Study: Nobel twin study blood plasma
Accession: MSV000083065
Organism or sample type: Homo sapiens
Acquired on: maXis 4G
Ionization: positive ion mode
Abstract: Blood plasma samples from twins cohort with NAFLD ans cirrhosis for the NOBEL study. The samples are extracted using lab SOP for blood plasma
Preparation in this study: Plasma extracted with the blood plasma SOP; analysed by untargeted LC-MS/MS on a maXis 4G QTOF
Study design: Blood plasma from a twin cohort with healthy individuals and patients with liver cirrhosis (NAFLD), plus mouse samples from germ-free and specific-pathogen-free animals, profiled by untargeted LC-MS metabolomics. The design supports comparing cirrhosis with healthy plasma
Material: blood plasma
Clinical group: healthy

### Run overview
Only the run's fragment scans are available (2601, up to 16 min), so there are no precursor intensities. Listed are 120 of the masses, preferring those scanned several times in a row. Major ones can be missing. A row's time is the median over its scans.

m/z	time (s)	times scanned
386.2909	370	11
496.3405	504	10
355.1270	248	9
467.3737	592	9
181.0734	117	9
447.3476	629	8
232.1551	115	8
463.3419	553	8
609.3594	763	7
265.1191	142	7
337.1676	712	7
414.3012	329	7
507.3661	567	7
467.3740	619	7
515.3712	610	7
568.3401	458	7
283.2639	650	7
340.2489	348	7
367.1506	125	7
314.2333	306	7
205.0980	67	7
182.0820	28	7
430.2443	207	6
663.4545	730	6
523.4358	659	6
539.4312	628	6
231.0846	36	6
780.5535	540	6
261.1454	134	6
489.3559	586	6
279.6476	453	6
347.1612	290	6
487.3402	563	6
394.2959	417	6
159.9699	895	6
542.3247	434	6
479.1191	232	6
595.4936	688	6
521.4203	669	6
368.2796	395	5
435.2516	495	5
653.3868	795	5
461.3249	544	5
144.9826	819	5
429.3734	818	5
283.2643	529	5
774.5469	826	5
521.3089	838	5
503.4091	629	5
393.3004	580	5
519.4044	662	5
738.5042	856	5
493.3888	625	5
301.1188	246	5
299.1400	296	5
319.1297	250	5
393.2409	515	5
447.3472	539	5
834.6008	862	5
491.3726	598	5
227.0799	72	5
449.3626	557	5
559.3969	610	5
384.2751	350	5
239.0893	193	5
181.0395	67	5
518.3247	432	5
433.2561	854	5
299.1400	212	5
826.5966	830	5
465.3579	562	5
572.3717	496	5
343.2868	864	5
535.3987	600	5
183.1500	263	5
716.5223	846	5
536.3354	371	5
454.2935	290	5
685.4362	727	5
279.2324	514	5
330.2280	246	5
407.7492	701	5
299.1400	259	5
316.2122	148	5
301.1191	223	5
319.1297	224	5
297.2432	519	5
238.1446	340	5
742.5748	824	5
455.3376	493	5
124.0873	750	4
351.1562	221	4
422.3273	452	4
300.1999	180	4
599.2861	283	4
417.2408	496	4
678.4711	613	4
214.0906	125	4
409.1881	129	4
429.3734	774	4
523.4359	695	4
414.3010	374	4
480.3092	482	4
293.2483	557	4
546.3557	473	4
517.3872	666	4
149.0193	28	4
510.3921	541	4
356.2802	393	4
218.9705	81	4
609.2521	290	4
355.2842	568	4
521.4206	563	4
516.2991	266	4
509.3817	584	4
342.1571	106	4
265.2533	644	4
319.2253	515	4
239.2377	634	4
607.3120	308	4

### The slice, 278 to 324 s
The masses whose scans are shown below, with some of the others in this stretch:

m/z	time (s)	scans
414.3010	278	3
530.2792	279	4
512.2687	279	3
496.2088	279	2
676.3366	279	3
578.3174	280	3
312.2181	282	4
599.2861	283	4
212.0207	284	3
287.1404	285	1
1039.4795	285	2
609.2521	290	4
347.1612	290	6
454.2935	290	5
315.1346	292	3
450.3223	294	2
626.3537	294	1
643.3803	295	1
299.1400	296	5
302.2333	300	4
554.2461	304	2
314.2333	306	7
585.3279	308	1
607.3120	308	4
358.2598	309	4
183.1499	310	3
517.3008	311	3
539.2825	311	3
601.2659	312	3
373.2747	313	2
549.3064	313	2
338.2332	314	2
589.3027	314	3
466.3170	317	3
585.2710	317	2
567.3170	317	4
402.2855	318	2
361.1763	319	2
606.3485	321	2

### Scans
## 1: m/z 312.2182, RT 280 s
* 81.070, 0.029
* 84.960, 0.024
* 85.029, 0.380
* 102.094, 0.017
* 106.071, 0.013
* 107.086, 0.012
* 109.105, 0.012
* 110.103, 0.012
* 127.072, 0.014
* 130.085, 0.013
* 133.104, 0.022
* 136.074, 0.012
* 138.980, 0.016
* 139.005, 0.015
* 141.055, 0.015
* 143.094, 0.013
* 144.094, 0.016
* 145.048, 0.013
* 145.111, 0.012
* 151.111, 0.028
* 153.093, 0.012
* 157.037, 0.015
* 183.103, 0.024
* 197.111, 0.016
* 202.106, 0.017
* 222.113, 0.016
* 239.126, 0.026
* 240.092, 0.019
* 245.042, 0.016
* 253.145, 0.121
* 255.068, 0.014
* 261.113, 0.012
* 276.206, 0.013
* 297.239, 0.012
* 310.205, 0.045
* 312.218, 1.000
Tentative composition C17H30NO4+. Likely class: Fatty Acyls.
Peak formulas, by exact mass:
- 81.070 = C6H9+
- 85.029 = C4H5O2+
- 183.103 = C10H15O3+ (loss of C7H15NO)
- 253.145 = C14H21O4+ (loss of C3H9N)
- 312.218 = C17H30NO4+ (precursor)

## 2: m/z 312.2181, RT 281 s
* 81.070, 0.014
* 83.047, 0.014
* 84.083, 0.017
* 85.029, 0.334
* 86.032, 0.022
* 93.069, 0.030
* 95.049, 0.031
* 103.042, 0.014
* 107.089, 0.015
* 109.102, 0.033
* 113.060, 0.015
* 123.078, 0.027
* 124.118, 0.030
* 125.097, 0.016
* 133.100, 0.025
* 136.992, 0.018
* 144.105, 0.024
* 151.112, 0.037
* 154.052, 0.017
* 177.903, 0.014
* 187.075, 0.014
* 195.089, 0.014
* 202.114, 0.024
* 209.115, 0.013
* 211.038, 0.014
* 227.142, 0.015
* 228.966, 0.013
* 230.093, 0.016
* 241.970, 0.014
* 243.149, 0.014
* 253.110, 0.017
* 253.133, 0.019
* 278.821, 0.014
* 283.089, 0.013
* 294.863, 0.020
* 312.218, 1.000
Tentative composition C17H30NO4+. Likely class: Fatty Acyls.
Peak formulas, by exact mass:
- 81.070 = C6H9+
- 85.029 = C4H5O2+
- 93.069 = C7H9+
- 95.049 = C6H7O+
- 109.102 = C8H13+
- 113.060 = C6H9O2+ (loss of C11H21NO2)
- 125.097 = C8H13O+ (loss of C9H17NO3)
- 151.112 = C10H15O+ (loss of C7H15NO3)
- 312.218 = C17H30NO4+ (precursor)

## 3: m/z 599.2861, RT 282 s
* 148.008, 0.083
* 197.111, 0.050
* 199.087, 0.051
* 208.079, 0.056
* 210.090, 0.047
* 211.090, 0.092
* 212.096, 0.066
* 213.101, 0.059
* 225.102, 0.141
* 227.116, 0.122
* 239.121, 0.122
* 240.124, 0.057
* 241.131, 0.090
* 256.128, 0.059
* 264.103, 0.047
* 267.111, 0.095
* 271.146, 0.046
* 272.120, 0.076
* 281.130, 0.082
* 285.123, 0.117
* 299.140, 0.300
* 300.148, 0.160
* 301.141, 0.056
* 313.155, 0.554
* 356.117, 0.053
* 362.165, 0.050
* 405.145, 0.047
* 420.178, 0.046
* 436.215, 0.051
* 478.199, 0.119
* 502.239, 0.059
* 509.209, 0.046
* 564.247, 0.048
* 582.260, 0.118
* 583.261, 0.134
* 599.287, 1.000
Tentative composition C34H39N4O6+.
Chance of each structure for C34H38N4O6 [M+H]+:
- 0.07 C=CC1=C(C)C(=O)NC1=Cc1[nH]c(C(C)c2[nH]c(C=C3NC(=O)C(C)=C3C=C)c(C)c2CCC(=O)O)c(CCC(=O)O)c1C
- 0.05 C=CC1=C(C)C(=Cc2[nH]c(Cc3[nH]c(C=C4NC(=O)C(C)=C4C=C)c(C)c3CCC(=O)O)c(CCC(=O)OC)c2C)NC1=O
- 0.05 C=CC1=C(C)C(=O)NC1=Cc1[nH]c(Cc2[nH]c(C=C3NC(=O)C(C)=C3C=C)c(C)c2CCC(=O)OC)c(CCC(=O)O)c1C
- 0.05 C=CC1=C(C)C(=Cc2[nH]c(Cc3[nH]c(C=C4NC(=O)C(C)=C4C=C)c(C)c3CCC(=O)OC)c(CCC(=O)O)c2C)NC1=O
- 0.78 none of these
Peak formulas, by exact mass:
- 199.087 = C12H11N2O+
- 212.096 = C13H12N2O+•
- 213.101 = C10H15NO4+•
- 225.102 = C14H13N2O+
- 241.131 = C10H17N4O3+
- 264.103 = C17H14NO2+
- 271.146 = C16H19N2O2+
- 272.120 = C18H14N3+
- 281.130 = C17H17N2O2+
- 285.123 = C16H17N2O3+
- 299.140 = C17H19N2O3+
- 300.148 = C17H20N2O3+•
- 301.141 = C13H21N2O6+
- 313.155 = C18H21N2O3+
- 362.165 = C25H20N3+
- 405.145 = C23H21N2O5+ (loss of C11H18N2O)
- 420.178 = C32H22N+
- 436.215 = C26H30NO5+ (loss of C8H9N3O)
- 478.199 = C26H28N3O6+ (loss of C8H11N)
- 509.209 = C31H29N2O5+ (loss of C3H10N2O)
- 582.260 = C34H36N3O6+ (loss of NH3)
- 583.261 = C33H35N4O6+ (loss of CH4)
- 599.287 = C34H39N4O6+ (precursor)

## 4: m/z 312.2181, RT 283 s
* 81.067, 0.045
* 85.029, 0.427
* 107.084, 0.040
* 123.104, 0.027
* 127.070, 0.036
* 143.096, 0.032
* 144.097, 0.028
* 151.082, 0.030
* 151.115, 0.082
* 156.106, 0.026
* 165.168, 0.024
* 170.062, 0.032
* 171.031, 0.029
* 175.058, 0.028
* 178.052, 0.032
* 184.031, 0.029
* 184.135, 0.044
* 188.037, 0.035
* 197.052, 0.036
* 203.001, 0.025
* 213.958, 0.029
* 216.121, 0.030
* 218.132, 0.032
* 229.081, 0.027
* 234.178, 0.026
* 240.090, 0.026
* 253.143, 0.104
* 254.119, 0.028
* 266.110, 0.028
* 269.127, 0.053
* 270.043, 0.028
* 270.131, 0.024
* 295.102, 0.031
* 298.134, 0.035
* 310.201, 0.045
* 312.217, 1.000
Likely formula C17H29NO4 ([M+H]+, ion C17H30NO4+). Likely class: Fatty Acyls.
Peak formulas, by exact mass:
- 85.029 = C4H5O2+
- 184.135 = C10H18NO2+ (loss of C7H12O2)
- 253.143 = C14H21O4+ (loss of C3H9N)
- 312.217 = C17H30NO4+ (precursor)

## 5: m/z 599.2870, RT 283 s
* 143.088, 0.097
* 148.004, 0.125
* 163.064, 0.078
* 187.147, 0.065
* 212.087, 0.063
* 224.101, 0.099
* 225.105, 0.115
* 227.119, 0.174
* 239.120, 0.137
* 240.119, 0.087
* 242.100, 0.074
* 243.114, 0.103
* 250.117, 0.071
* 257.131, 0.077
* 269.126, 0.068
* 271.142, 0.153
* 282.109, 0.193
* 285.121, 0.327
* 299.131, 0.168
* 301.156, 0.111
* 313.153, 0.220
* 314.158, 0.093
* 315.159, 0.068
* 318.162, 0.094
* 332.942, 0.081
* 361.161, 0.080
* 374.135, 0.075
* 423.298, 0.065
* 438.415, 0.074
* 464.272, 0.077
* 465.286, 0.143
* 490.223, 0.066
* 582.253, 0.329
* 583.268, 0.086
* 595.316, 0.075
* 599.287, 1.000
Tentative composition C34H39N4O6+. This scan alone may not settle the call.
Chance of each structure for C34H38N4O6 [M+H]+:
- 0.13 CN1CCC23c4c5ccc(O)c4OC2C(=NN=C2CCC4(O)C6Cc7ccc(O)c8c7C4(CCN6C)C2O8)CCC3(O)C1C5
- 0.03 C=CC1=C(C)C(=O)NC1=Cc1[nH]c(Cc2[nH]c(C=C3NC(=O)C(C)=C3C=C)c(C)c2CCC(=O)OC)c(CCC(=O)O)c1C
- 0.84 none of these
Peak formulas, by exact mass:
- 163.064 = C9H9NO2+•
- 212.087 = C5H14N3O6+
- 227.119 = C14H15N2O+
- 239.120 = C15H15N2O+
- 240.119 = C7H18N3O6+
- 243.114 = C14H15N2O2+
- 269.126 = C11H17N4O4+
- 271.142 = C11H19N4O4+
- 282.109 = C12H16N3O5+
- 285.121 = C11H17N4O5+
- 299.131 = C19H15N4+
- 301.156 = C17H21N2O3+
- 318.162 = C20H20N3O+
- 361.161 = C27H21O+
- 374.135 = C18H20N3O6+
- 464.272 = C31H34N3O+ (loss of C3H5NO5)
- 490.223 = C29H32NO6+ (loss of C5H7N3)
- 583.268 = C34H37N3O6+•
- 599.287 = C34H39N4O6+ (precursor)

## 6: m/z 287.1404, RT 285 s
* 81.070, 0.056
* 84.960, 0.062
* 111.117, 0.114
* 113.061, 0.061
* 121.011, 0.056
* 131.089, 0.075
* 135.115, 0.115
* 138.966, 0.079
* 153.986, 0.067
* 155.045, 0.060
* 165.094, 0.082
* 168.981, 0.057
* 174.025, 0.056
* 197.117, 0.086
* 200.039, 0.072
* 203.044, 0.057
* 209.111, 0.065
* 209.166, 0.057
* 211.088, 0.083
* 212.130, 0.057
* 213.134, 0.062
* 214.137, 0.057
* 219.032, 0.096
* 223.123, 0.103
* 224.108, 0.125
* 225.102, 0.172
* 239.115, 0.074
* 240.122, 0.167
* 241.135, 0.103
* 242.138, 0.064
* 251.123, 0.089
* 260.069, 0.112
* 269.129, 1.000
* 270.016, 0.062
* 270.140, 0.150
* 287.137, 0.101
Likely formula C16H18N2O3 ([M+H]+, ion C16H19N2O3+).
Chance of each structure for C16H18N2O3 [M+H]+:
- 0.25 Pilosine, Cn1cncc1CC1COC(=O)C1C(O)c1ccccc1
- 0.10 Epiisopiloturine, Cn1cnc(CC2COC(=O)C2C(O)c2ccccc2)c1
- 0.65 none of these
Peak formulas, by exact mass:
- 81.070 = C6H9+
- 111.117 = C8H15+ (loss of C8H4N2O3)
- 113.061 = C6H9O2+ (loss of C10H10N2O)
- 155.045 = C6H7N2O3+ (loss of C10H12)
- 211.088 = C13H11N2O+ (loss of C3H8O2)
- 223.123 = C15H15N2+ (loss of CH2O2 + H2O)
- 224.108 = C15H14NO+ (loss of CH5NO2)
- 241.135 = C15H17N2O+ (loss of CH2O2)
- 269.129 = C16H17N2O2+ (loss of H2O)
- 287.137 = C16H19N2O3+ (precursor)

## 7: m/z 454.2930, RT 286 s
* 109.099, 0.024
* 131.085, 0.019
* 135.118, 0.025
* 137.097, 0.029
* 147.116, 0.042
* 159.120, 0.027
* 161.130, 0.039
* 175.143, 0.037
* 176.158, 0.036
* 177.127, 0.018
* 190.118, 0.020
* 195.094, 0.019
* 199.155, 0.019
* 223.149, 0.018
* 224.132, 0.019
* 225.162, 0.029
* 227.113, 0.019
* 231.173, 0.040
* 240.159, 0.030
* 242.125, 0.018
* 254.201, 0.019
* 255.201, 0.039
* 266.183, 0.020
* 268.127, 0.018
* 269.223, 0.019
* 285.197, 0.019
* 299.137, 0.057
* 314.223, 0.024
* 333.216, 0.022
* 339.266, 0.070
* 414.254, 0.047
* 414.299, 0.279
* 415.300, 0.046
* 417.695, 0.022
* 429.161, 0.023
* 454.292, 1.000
Ion formula C26H41NNaO4+; adduct and structure open. Another ion of the same compound would help confirm this.
Peak formulas, by exact mass:
- 135.118 = C10H15+
- 137.097 = C9H13O+
- 176.158 = C13H20+•
- 177.127 = C10H18NaO+
- 223.149 = C17H19+
- 231.173 = C14H24NaO+
- 339.266 = C22H36NaO+ (loss of C4H5NO3)
- 454.292 = C26H41NNaO4+ (precursor)

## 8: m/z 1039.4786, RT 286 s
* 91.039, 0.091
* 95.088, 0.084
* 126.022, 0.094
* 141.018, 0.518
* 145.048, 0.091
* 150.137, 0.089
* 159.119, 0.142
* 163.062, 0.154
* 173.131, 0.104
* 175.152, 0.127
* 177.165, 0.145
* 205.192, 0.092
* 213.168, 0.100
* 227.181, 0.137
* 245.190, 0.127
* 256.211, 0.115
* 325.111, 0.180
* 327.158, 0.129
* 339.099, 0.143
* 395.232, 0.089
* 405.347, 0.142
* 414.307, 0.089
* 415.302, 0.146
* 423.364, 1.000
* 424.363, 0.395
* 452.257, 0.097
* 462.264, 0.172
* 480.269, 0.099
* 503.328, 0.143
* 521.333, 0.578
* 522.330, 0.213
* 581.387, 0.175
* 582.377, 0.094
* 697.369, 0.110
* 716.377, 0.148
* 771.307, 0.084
Tentative composition C48H79O22S+.
Chance of each structure for C48H78O22S [M+H]+:
- 0.15 CC1(C)CCC2(C(=O)OC3OC(COC4OC(CO)C(O)C(O)C4OC4OC(CO)C(O)C(O)C4O)C(O)C(O)C3O)C(O)CC3(C)C(=CCC4C5(C)CCC(OS(=O)(=O)O)C(C)(C)C5CCC43C)C2C1
- 0.12 CC1(C)CCC2(C(=O)OC3OC(COC4OC(CO)C(O)C(O)C4O)C(O)C(O)C3OC3OC(CO)C(O)C(O)C3O)CCC3(C)C(=CCC4C5(C)CCC(O)C(C)(COS(=O)(=O)O)C5CCC43C)C2C1
- 0.73 none of these
Peak formulas, by exact mass:
- 91.039 = C3H7O3+
- 141.018 = C6H5O4+
- 175.152 = C10H23S+
- 177.165 = C13H21+
- 213.168 = C13H25S+
- 227.181 = C17H23+
- 245.190 = C17H25O+
- 325.111 = C16H21O5S+
- 395.232 = C18H35O9+
- 415.302 = C30H39O+
- 423.364 = C30H47O+
- 771.307 = C36H51O18+

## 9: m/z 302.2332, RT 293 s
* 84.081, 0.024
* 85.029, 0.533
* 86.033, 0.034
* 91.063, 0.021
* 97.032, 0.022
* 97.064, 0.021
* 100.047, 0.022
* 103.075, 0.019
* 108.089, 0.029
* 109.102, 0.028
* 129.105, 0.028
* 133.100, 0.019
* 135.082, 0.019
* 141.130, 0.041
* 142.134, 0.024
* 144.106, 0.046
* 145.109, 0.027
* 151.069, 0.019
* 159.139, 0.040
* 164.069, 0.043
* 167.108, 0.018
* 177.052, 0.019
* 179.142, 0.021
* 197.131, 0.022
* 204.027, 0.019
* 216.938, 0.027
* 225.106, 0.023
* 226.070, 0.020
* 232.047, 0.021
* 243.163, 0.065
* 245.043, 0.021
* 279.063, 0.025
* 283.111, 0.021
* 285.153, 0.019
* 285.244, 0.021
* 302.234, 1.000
Ion formula C16H32NO4+; adduct and structure open.
Peak formulas, by exact mass:
- 84.081 = C5H10N+
- 85.029 = C4H5O2+
- 109.102 = C8H13+ (loss of C8H19NO4)
- 159.139 = C9H19O2+ (loss of C7H13NO2)
- 302.234 = C16H32NO4+ (precursor)

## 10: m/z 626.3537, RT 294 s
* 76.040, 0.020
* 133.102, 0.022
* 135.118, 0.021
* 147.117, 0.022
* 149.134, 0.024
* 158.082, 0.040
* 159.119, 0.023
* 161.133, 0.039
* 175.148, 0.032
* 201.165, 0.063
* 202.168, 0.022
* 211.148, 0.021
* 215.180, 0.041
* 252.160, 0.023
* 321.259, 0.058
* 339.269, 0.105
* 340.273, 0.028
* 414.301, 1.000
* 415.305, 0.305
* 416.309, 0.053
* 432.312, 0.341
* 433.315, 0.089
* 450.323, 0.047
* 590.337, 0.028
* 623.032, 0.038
Likely formula C32H51NO11 ([M+H]+, ion C32H52NO11+).
Chance of each structure for C32H51NO11 [M+H]+:
- 0.14 Glycochenodeoxycholic acid 3-glucuronide, CC(CCC(=O)NCC(=O)O)C1CCC2C3C(O)CC4CC(OC5OC(C(=O)O)C(O)C(O)C5O)CCC4(C)C3CCC12C
- 0.08 CC(CCC(=O)NCC(=O)O)C1CCC2C3CCC4CC(OC5OC(C(=O)O)C(O)C(O)C5O)CCC4(C)C3CC(O)C12C (in silico)
- 0.78 none of these
Peak formulas, by exact mass:
- 158.082 = C7H12NO3+
- 201.165 = C15H21+
- 215.180 = C16H23+
- 321.259 = C24H33+
- 339.269 = C24H35O+
- 414.301 = C26H40NO3+
- 432.312 = C26H42NO4+ (loss of C6H10O7)
- 450.323 = C26H44NO5+ (loss of C6H8O6)

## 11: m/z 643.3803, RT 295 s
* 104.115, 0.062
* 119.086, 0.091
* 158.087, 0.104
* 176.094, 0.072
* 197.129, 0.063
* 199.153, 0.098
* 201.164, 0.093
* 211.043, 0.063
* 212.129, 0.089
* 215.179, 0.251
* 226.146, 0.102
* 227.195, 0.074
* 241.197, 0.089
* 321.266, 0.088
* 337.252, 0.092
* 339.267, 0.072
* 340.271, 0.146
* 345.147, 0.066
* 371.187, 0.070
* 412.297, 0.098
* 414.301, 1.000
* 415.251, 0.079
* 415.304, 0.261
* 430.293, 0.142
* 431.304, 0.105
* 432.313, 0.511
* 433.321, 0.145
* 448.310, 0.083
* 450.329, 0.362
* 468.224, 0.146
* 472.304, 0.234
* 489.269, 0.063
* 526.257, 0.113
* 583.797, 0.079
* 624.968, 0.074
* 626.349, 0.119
Elutes with scan 10, and the two masses fit one molecule, C32H51NO11, as [M+H]+ there and [M+NH4]+ here. That would make the ion C32H55N2O11+.
Chance of each structure for C32H51NO11 [M+NH4]+:
- 0.38 Glycochenodeoxycholic acid 3-glucuronide, CC(CCC(=O)NCC(=O)O)C1CCC2C3C(O)CC4CC(OC5OC(C(=O)O)C(O)C(O)C5O)CCC4(C)C3CCC12C
- 0.62 none of these
Peak formulas, by exact mass:
- 119.086 = C9H11+
- 197.129 = C10H17N2O2+
- 201.164 = C15H21+
- 212.129 = C11H18NO3+
- 215.179 = C16H23+
- 226.146 = C12H20NO3+
- 241.197 = C18H25+
- 321.266 = C17H37O5+
- 339.267 = C19H35N2O3+
- 345.147 = C18H21N2O5+
- 414.301 = C26H40NO3+
- 431.304 = C23H43O7+
- 432.313 = C26H42NO4+
- 450.329 = C29H42N2O2+•
- 468.224 = C23H34NO9+ (loss of C9H21NO2)
- 489.269 = C24H41O10+ (loss of C8H14N2O)
- 526.257 = C25H38N2O10+•

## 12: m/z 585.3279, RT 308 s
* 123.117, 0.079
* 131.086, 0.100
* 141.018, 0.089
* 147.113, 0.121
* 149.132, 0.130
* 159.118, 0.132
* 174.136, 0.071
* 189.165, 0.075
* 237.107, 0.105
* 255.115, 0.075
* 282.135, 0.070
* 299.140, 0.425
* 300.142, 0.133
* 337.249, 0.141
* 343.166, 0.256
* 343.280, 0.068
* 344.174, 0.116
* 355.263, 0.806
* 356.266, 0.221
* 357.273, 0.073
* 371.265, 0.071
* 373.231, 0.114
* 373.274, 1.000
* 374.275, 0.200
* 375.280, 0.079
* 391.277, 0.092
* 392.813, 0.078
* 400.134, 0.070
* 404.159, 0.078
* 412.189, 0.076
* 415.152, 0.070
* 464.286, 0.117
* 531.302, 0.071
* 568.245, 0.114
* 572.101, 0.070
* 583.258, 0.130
[M+H]+ of C30H48O11; a weak lead is Cholic acid glucuronide, CC(CCC(=O)O)C1CCC2C3C(O)CC4CC(OC5OC(C(=O)O)C(O)C(O)C5O)CCC4(C)C3CC(O)C12C or something close to it.

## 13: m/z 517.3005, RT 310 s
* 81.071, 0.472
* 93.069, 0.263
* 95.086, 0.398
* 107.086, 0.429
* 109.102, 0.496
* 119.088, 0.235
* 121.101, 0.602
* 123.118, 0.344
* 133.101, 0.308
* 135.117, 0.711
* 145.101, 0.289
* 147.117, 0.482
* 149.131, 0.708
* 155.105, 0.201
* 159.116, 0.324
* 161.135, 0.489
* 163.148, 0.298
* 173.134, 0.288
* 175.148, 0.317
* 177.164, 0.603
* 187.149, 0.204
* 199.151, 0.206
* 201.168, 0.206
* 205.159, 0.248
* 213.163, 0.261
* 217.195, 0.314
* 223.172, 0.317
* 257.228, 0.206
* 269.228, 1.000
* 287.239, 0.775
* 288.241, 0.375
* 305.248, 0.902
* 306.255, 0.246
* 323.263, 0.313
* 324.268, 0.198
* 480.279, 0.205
Ion formula C26H45O10+; adduct and structure open.
Peak formulas, by exact mass:
- 81.071 = C6H9+
- 95.086 = C7H11+
- 107.086 = C8H11+
- 109.102 = C8H13+
- 121.101 = C9H13+
- 123.118 = C9H15+
- 135.117 = C10H15+
- 145.101 = C11H13+
- 147.117 = C11H15+
- 173.134 = C13H17+
- 177.164 = C13H21+
- 187.149 = C14H19+
- 205.159 = C14H21O+
- 217.195 = C16H25+
- 257.228 = C19H29+
- 269.228 = C20H29+
- 287.239 = C20H31O+
- 305.248 = C20H33O2+

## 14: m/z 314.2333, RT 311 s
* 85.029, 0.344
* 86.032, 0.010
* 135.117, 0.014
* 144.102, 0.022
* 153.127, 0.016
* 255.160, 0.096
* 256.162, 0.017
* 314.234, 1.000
Level 3: CAR 10:1 | C17H31NO4 | [M+H]+.
Peak formulas, by exact mass:
- 85.029 = C4H5O2+
- 144.102 = C7H14NO2+ (loss of C10H18O2)
- 153.127 = C10H17O+ (loss of C7H15NO3)
- 255.160 = C14H23O4+ (loss of C3H9N)
- 314.234 = C17H32NO4+ (precursor)

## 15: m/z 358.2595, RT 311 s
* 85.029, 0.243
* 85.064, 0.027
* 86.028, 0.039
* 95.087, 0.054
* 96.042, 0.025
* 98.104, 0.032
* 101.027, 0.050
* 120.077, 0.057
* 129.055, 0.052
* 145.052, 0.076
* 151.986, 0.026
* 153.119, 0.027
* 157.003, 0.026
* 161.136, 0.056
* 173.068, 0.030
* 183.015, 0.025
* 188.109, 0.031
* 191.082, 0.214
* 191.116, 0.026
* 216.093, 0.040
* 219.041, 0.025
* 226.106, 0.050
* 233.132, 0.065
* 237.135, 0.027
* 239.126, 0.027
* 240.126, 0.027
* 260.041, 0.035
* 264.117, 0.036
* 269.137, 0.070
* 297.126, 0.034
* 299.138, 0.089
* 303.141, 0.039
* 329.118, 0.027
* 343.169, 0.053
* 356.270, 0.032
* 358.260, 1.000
Tentative composition C19H36NO5+.

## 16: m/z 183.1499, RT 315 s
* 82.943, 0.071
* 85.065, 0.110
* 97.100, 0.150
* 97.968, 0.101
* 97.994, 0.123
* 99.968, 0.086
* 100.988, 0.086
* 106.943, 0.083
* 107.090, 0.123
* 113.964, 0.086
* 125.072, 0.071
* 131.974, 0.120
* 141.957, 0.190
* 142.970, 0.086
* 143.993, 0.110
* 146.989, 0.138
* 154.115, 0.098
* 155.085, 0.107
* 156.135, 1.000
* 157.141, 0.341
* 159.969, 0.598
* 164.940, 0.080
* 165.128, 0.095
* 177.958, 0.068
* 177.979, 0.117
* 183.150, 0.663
Ion formula C10H19N2O+; adduct and structure open. This scan alone may not settle the call. Some main peaks are unassigned, so the spectrum may be mixed.

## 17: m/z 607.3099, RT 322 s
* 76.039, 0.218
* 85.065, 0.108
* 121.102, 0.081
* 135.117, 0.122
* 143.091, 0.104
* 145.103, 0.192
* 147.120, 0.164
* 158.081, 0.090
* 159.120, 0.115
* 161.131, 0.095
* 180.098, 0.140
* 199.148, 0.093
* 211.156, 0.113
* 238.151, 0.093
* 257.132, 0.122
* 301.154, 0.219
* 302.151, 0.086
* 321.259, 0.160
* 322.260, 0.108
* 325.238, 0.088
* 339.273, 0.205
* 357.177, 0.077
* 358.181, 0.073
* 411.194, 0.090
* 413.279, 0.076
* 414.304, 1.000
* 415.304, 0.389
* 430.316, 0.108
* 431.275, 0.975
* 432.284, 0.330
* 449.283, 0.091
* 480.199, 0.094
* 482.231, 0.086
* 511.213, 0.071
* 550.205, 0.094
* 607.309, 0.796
This mass peaks at the same time as that of scan 12, and the two masses fit one molecule, C30H48O11, as [M+H]+ there and [M+Na]+ here. From this scan alone: Small ions: 135.117 C10H15+, 121.102 C9H13+, 76.039 C2H6NO2+.

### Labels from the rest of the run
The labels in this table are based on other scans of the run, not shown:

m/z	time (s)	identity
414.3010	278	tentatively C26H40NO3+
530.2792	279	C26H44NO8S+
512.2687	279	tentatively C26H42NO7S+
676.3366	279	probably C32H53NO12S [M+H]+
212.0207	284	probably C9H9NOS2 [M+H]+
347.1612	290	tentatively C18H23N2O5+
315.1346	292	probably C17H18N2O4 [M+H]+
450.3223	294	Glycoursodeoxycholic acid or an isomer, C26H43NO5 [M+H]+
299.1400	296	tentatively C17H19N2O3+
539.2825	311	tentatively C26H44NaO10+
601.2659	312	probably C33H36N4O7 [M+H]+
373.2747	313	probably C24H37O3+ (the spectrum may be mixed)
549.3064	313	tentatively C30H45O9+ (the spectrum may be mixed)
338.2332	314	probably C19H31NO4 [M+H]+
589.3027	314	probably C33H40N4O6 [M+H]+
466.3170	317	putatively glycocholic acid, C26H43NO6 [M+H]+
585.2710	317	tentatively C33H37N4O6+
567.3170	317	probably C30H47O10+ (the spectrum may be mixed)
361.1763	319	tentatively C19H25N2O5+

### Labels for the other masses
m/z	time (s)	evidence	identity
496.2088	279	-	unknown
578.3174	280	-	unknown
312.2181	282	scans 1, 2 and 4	probably C17H29NO4 [M+H]+
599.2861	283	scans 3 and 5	tentatively C34H39N4O6+
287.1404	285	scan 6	probably C16H18N2O3 [M+H]+
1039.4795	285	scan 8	tentatively C48H79O22S+
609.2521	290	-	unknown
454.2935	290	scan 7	probably C26H41NNaO4+
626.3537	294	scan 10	probably C32H51NO11 [M+H]+
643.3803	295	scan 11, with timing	probably [M+NH4]+ of the molecule that gives 626.3537 (C32H51NO11)
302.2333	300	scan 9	C16H32NO4+
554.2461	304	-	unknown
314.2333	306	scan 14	CAR 10:1, C17H31NO4 [M+H]+
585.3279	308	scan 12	tentatively Cholic acid glucuronide or an isomer, C30H48O11 [M+H]+
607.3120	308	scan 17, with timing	probably [M+Na]+ of the molecule that gives 585.3279 (tentatively Cholic acid glucuronide or an isomer)
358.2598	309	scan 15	tentatively C19H36NO5+
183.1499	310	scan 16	probably C10H19N2O+ (the spectrum may be mixed)
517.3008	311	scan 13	C26H45O10+
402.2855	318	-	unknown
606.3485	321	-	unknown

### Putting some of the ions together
- At 294 s, 2 masses probably come from one molecule, C32H51NO11: 626.3537 [M+H]+ and 643.3803 [M+NH4]+.
- At 308 s, 2 masses probably come from one molecule, tentatively Cholic acid glucuronide or an isomer (C30H48O11): 585.3279 [M+H]+ and 607.3120 [M+Na]+.